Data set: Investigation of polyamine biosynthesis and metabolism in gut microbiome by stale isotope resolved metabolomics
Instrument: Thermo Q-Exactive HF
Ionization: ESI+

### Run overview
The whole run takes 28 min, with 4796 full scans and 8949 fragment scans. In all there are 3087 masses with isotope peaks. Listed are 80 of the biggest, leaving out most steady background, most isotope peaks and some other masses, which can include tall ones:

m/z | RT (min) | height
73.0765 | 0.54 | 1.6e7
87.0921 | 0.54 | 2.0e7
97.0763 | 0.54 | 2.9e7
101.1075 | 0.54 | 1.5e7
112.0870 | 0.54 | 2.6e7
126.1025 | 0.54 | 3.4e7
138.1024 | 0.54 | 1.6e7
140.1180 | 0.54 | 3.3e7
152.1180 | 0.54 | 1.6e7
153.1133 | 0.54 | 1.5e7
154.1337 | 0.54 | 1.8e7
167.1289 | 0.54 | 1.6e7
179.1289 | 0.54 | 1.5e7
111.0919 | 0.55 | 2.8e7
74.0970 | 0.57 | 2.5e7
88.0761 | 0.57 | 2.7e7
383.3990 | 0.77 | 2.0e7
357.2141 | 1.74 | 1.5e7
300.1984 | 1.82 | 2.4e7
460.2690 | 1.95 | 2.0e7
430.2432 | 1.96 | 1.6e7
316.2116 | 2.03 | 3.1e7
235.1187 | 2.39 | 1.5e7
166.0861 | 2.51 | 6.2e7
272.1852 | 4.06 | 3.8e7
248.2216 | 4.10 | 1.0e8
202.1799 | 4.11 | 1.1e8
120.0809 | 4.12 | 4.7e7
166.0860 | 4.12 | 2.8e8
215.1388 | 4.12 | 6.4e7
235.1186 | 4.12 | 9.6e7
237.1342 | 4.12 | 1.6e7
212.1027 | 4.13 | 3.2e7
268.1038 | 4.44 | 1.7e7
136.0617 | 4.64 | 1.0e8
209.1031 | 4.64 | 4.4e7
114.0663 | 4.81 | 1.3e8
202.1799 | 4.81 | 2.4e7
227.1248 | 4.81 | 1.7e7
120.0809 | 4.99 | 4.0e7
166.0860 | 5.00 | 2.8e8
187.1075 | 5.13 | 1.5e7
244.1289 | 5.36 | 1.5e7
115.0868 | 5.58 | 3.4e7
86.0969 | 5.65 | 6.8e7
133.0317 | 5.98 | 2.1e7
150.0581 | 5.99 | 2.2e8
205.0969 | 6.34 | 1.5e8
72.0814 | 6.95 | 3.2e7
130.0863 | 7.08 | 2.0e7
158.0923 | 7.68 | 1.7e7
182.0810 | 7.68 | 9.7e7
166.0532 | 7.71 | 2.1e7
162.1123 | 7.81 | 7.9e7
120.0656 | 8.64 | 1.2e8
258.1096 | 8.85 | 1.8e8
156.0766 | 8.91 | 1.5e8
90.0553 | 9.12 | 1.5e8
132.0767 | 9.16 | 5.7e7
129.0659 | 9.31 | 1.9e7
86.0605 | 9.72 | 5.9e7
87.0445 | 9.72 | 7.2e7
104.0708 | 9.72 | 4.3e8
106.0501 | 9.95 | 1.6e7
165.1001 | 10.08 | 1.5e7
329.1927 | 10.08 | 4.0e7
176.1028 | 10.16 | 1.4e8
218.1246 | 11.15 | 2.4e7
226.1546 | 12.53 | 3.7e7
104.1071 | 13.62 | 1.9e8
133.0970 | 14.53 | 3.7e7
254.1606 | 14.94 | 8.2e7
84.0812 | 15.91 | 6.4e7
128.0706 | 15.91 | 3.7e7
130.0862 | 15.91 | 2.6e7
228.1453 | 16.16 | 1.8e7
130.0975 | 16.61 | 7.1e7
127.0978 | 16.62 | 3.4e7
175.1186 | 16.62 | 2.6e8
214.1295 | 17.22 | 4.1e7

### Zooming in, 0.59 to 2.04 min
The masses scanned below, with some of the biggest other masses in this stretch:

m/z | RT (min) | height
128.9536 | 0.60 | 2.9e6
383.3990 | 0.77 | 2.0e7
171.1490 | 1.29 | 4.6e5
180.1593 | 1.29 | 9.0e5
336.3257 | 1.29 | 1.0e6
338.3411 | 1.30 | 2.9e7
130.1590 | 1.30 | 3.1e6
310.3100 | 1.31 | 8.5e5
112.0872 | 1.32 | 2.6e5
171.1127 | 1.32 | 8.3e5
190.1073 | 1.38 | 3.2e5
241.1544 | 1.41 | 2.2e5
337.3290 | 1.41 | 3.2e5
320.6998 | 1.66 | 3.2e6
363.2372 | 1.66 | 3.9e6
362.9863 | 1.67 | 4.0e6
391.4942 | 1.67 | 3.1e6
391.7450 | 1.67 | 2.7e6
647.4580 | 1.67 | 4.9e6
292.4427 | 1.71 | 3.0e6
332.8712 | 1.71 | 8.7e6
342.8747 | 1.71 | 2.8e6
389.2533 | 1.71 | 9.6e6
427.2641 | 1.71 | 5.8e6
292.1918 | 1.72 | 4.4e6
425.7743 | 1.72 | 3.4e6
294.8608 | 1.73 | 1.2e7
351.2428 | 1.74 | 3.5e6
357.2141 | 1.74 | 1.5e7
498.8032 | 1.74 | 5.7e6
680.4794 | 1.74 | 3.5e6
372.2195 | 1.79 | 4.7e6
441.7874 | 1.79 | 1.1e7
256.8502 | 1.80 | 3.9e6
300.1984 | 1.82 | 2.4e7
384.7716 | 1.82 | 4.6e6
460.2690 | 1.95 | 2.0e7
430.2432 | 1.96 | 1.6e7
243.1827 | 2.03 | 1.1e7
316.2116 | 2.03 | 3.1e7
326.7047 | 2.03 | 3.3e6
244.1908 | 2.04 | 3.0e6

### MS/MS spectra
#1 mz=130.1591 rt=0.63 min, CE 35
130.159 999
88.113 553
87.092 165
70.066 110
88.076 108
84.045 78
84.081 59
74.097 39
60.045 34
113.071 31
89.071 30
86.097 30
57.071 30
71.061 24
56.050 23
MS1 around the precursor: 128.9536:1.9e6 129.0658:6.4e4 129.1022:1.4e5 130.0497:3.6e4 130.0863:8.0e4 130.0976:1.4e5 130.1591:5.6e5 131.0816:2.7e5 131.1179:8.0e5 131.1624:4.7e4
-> The ion is C8H20N+. This scan alone may not settle the call.
Peaks:
  57.071 = C4H9+ (loss of C4H11N)
  74.097 = C4H12N+ (loss of C4H8)
  86.097 = C5H12N+ (loss of C3H8)
  88.113 = C5H14N+ (loss of C3H6)
  130.159 = C8H20N+ precursor

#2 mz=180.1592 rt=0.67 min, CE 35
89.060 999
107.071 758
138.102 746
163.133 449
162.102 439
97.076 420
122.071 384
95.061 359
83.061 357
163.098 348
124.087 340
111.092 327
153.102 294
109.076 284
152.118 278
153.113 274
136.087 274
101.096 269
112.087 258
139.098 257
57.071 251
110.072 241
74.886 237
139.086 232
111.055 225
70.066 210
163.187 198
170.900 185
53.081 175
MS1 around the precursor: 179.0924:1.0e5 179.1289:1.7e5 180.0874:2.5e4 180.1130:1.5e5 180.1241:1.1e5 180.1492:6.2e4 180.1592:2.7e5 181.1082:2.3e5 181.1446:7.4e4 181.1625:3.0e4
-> Precursor loses NH3 to 163.133. By mass alone: 163.133 C8H19O3+, 107.071 C4H11O3+. The spectrum may be mixed.

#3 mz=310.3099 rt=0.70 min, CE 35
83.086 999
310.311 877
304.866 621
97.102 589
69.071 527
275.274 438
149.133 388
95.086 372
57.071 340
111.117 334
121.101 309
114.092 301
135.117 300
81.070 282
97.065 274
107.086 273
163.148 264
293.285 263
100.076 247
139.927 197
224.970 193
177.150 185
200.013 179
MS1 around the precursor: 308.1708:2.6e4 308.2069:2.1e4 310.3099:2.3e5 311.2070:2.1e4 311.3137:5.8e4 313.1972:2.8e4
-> C20H40NO+; most likely C20H39NO as [M+H]+. No structure assigned.
Peaks:
  57.071 = C4H9+
  69.071 = C5H9+
  81.070 = C6H9+
  83.086 = C6H11+
  95.086 = C7H11+
  97.065 = C6H9O+
  97.102 = C7H13+
  100.076 = C5H10NO+
  107.086 = C8H11+
  111.117 = C8H15+
  114.092 = C6H12NO+
  121.101 = C9H13+
  135.117 = C10H15+
  149.133 = C11H17+
  163.148 = C12H19+
  275.274 = C20H35+ (loss of H2O + NH3)
  293.285 = C20H37O+ (loss of NH3)
  310.311 = C20H40NO+ precursor

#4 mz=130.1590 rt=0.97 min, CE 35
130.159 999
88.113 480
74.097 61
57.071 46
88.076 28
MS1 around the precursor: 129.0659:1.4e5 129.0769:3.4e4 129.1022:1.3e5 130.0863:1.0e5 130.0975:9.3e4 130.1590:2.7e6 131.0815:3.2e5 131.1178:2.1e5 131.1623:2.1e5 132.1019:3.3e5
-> The ion is C8H20N+.
Peaks:
  57.071 = C4H9+ (loss of C4H11N)
  74.097 = C4H12N+ (loss of C4H8)
  88.113 = C5H14N+ (loss of C3H6)
  130.159 = C8H20N+ precursor

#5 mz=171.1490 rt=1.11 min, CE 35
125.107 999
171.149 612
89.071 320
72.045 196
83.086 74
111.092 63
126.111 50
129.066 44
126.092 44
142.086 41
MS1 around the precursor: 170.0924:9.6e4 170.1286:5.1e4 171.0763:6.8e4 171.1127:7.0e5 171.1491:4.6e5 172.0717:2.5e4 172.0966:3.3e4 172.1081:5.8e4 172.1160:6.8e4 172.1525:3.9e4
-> C9H19N2O+; most likely C9H18N2O as [M+H]+. No structure assigned. The spectrum may be mixed.
Peaks:
  72.045 = C3H6NO+ (loss of C6H13N)
  83.086 = C6H11+ (loss of C3H8N2O)
  89.071 = C3H9N2O+ (loss of C6H10)
  111.092 = C6H11N2+ (loss of C3H8O)
  125.107 = C7H13N2+ (loss of C2H6O)
  126.092 = C7H12NO+ (loss of C2H7N)
  171.149 = C9H19N2O+ precursor

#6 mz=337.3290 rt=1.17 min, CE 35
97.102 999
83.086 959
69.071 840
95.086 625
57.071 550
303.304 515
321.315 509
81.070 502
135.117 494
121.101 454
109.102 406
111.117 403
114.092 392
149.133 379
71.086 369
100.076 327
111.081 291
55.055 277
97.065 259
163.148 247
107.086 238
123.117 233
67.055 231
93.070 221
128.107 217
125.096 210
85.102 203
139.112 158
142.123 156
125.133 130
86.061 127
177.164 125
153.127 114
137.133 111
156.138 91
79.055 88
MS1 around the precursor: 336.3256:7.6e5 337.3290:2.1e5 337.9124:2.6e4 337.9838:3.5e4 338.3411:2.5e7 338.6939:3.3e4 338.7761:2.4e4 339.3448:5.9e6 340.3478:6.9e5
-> Likely the lipid FA 22:2 amide (C22H41NO, [M+H]+). What was isolated is the M+1 isotope of that ion.

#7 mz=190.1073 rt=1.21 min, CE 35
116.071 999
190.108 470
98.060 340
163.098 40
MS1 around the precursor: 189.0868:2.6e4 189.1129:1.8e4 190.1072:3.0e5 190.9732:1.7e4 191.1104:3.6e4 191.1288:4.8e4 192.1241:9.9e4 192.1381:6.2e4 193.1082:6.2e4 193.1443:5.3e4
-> The ion is C8H16NO4+.
Peaks:
  98.060 = C5H8NO+ (loss of C3H8O3)
  116.071 = C5H10NO2+ (loss of C3H6O2)
  190.108 = C8H16NO4+ precursor

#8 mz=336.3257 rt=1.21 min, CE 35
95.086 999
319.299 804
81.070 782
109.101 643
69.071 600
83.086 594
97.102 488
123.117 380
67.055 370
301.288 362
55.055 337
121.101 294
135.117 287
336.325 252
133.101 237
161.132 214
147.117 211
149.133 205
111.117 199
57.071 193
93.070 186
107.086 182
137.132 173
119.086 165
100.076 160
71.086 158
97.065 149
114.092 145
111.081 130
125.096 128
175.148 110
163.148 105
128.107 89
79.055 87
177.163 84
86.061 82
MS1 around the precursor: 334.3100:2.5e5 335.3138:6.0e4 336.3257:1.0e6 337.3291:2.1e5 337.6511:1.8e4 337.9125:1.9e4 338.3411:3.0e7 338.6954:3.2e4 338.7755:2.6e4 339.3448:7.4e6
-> C22H42NO+; most likely C22H41NO as [M+H]+. No structure assigned.
Peaks:
  55.055 = C4H7+
  57.071 = C4H9+
  67.055 = C5H7+
  69.071 = C5H9+
  71.086 = C5H11+
  79.055 = C6H7+
  81.070 = C6H9+
  83.086 = C6H11+
  86.061 = C4H8NO+
  93.070 = C7H9+
  95.086 = C7H11+
  97.065 = C6H9O+
  97.102 = C7H13+
  100.076 = C5H10NO+
  107.086 = C8H11+
  109.101 = C8H13+
  111.081 = C7H11O+
  111.117 = C8H15+
  114.092 = C6H12NO+
  119.086 = C9H11+
  121.101 = C9H13+
  123.117 = C9H15+
  125.096 = C8H13O+
  128.107 = C7H14NO+
  133.101 = C10H13+
  135.117 = C10H15+
  137.132 = C10H17+
  147.117 = C11H15+
  149.133 = C11H17+
  161.132 = C12H17+
  163.148 = C12H19+
  175.148 = C13H19+
  177.163 = C13H21+
  319.299 = C22H39O+ (loss of NH3)
  336.325 = C22H42NO+ precursor

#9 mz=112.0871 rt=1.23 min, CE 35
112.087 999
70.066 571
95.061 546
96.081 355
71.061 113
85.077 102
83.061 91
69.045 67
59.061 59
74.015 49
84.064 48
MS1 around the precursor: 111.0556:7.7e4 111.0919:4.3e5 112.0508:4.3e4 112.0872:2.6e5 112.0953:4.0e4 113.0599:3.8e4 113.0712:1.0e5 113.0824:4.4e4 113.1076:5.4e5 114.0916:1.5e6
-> Precursor loses NH3 to 95.061, HCN to 85.077. By mass alone: 95.061 C5H7N2+, 85.077 C4H9N2+, 83.061 C4H7N2+, 71.061 C3H7N2+, 70.066 C4H8N+, 69.045 C3H5N2+. Commonly read as 70.066 (proline immonium), though other structures fit.

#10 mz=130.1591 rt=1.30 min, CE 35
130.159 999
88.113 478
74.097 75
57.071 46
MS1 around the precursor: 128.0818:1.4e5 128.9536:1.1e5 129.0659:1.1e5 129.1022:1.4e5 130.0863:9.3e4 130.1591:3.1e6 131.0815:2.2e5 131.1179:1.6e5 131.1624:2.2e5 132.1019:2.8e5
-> The ion is C8H20N+.
Peaks:
  57.071 = C4H9+ (loss of C4H11N)
  74.097 = C4H12N+ (loss of C4H8)
  88.113 = C5H14N+ (loss of C3H6)
  130.159 = C8H20N+ precursor

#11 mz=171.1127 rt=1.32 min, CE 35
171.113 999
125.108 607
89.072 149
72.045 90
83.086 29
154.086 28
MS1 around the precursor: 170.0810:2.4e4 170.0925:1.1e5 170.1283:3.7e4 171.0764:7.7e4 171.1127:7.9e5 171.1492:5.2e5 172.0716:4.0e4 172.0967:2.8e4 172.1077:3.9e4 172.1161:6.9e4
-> The ion is C8H15N2O2+.
Peaks:
  72.045 = C3H6NO+ (loss of C5H9NO)
  83.086 = C6H11+ (loss of C2H4N2O2)
  89.072 = C3H9N2O+ (loss of C5H6O)
  125.108 = C7H13N2+ (loss of CH2O2)
  154.086 = C8H12NO2+ (loss of NH3)
  171.113 = C8H15N2O2+ precursor

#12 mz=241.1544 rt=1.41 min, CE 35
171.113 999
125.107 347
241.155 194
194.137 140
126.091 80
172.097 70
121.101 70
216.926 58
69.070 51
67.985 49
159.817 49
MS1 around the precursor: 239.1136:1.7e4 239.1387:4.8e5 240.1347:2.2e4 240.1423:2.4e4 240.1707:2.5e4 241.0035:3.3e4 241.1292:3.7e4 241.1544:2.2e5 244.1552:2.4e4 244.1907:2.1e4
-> The ion is C12H21N2O3+.
Peaks:
  69.070 = C5H9+
  121.101 = C9H13+
  125.107 = C7H13N2+
  126.091 = C7H12NO+
  171.113 = C8H15N2O2+ (loss of C4H6O)
  172.097 = C8H14NO3+ (loss of C4H7N)
  241.155 = C12H21N2O3+ precursor

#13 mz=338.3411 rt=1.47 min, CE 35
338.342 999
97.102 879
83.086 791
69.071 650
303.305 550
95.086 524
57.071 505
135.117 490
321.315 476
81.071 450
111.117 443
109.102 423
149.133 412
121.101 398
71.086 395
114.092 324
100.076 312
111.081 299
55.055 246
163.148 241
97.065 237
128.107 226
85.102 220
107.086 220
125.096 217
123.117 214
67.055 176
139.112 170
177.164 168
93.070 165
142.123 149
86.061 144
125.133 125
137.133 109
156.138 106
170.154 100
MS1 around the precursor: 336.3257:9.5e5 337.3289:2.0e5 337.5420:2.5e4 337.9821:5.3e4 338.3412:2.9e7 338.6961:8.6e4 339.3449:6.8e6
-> Lipid FA 22:1 amide (C22H43NO, [M+H]+), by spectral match. Double-bond position and branching are not determined.
Peaks:
  55.055 = C4H7+
  57.071 = C4H9+
  67.055 = C5H7+
  69.071 = C5H9+
  71.086 = C5H11+
  81.071 = C6H9+
  83.086 = C6H11+
  85.102 = C6H13+
  86.061 = C4H8NO+
  93.070 = C7H9+
  95.086 = C7H11+
  97.065 = C6H9O+
  97.102 = C7H13+
  100.076 = C5H10NO+
  107.086 = C8H11+
  109.102 = C8H13+
  111.081 = C7H11O+
  111.117 = C8H15+
  114.092 = C6H12NO+
  121.101 = C9H13+
  123.117 = C9H15+
  125.096 = C8H13O+
  125.133 = C9H17+
  128.107 = C7H14NO+
  135.117 = C10H15+
  137.133 = C10H17+
  139.112 = C9H15O+
  142.123 = C8H16NO+
  149.133 = C11H17+
  156.138 = C9H18NO+
  163.148 = C12H19+
  170.154 = C10H20NO+
  177.164 = C13H21+
  303.305 = C22H39+ (loss of H2O + NH3)
  321.315 = C22H41O+ (loss of NH3)
  338.342 = C22H44NO+ precursor

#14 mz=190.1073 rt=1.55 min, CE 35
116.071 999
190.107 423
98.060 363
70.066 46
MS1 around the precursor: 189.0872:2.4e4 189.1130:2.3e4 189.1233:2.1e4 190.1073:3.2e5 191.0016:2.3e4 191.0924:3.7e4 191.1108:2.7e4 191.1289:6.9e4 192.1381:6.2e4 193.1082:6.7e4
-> The ion is C8H16NO4+.
Peaks:
  70.066 = C4H8N+
  98.060 = C5H8NO+ (loss of C3H8O3)
  116.071 = C5H10NO2+ (loss of C3H6O2)
  190.107 = C8H16NO4+ precursor

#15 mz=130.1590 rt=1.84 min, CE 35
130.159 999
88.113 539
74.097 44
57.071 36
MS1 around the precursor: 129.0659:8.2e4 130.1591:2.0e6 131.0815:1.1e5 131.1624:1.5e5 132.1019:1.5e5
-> The ion is C8H20N+.
Peaks:
  57.071 = C4H9+ (loss of C4H11N)
  74.097 = C4H12N+ (loss of C4H8)
  88.113 = C5H14N+ (loss of C3H6)
  130.159 = C8H20N+ precursor

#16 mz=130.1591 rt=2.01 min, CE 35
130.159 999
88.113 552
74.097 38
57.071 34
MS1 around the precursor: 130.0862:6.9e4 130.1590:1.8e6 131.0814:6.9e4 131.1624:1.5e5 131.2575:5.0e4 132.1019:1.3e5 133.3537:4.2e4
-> The ion is C8H20N+. Class: Organonitrogen compounds.
Peaks:
  57.071 = C4H9+ (loss of C4H11N)
  74.097 = C4H12N+ (loss of C4H8)
  88.113 = C5H14N+ (loss of C3H6)
  130.159 = C8H20N+ precursor

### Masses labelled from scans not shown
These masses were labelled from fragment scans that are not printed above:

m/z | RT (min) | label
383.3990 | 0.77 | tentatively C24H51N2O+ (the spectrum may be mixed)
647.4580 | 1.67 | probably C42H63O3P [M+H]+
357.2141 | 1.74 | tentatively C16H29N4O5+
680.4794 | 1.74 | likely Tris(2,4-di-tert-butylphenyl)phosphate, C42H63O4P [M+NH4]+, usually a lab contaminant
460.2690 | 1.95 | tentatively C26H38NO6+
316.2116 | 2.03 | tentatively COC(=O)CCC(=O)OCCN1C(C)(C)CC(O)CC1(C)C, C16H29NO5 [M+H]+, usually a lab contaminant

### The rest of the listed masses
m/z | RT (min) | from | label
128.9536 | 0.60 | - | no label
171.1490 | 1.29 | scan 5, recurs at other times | probably C9H18N2O [M+H]+ (the spectrum may be mixed) (perhaps background, or a peak's tail)
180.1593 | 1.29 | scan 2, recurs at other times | no label (perhaps background, or a peak's tail)
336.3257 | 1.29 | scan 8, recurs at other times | probably C22H41NO [M+H]+ (perhaps background, or a peak's tail)
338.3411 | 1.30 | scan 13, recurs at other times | putatively FA 22:1 amide, C22H43NO [M+H]+, usually a lab contaminant (perhaps background, or a peak's tail)
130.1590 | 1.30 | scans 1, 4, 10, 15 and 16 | probably C8H20N+
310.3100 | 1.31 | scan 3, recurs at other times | probably C20H39NO [M+H]+ (perhaps background, or a peak's tail)
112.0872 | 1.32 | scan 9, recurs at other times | no label (perhaps background, or a peak's tail)
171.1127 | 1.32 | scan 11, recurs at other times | C8H15N2O2+ (perhaps background, or a peak's tail)
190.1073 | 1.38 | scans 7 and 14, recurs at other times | C8H16NO4+ (perhaps background, or a peak's tail)
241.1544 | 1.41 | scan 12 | C12H21N2O3+
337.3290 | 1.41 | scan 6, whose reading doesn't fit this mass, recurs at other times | no label (perhaps background, or a peak's tail)
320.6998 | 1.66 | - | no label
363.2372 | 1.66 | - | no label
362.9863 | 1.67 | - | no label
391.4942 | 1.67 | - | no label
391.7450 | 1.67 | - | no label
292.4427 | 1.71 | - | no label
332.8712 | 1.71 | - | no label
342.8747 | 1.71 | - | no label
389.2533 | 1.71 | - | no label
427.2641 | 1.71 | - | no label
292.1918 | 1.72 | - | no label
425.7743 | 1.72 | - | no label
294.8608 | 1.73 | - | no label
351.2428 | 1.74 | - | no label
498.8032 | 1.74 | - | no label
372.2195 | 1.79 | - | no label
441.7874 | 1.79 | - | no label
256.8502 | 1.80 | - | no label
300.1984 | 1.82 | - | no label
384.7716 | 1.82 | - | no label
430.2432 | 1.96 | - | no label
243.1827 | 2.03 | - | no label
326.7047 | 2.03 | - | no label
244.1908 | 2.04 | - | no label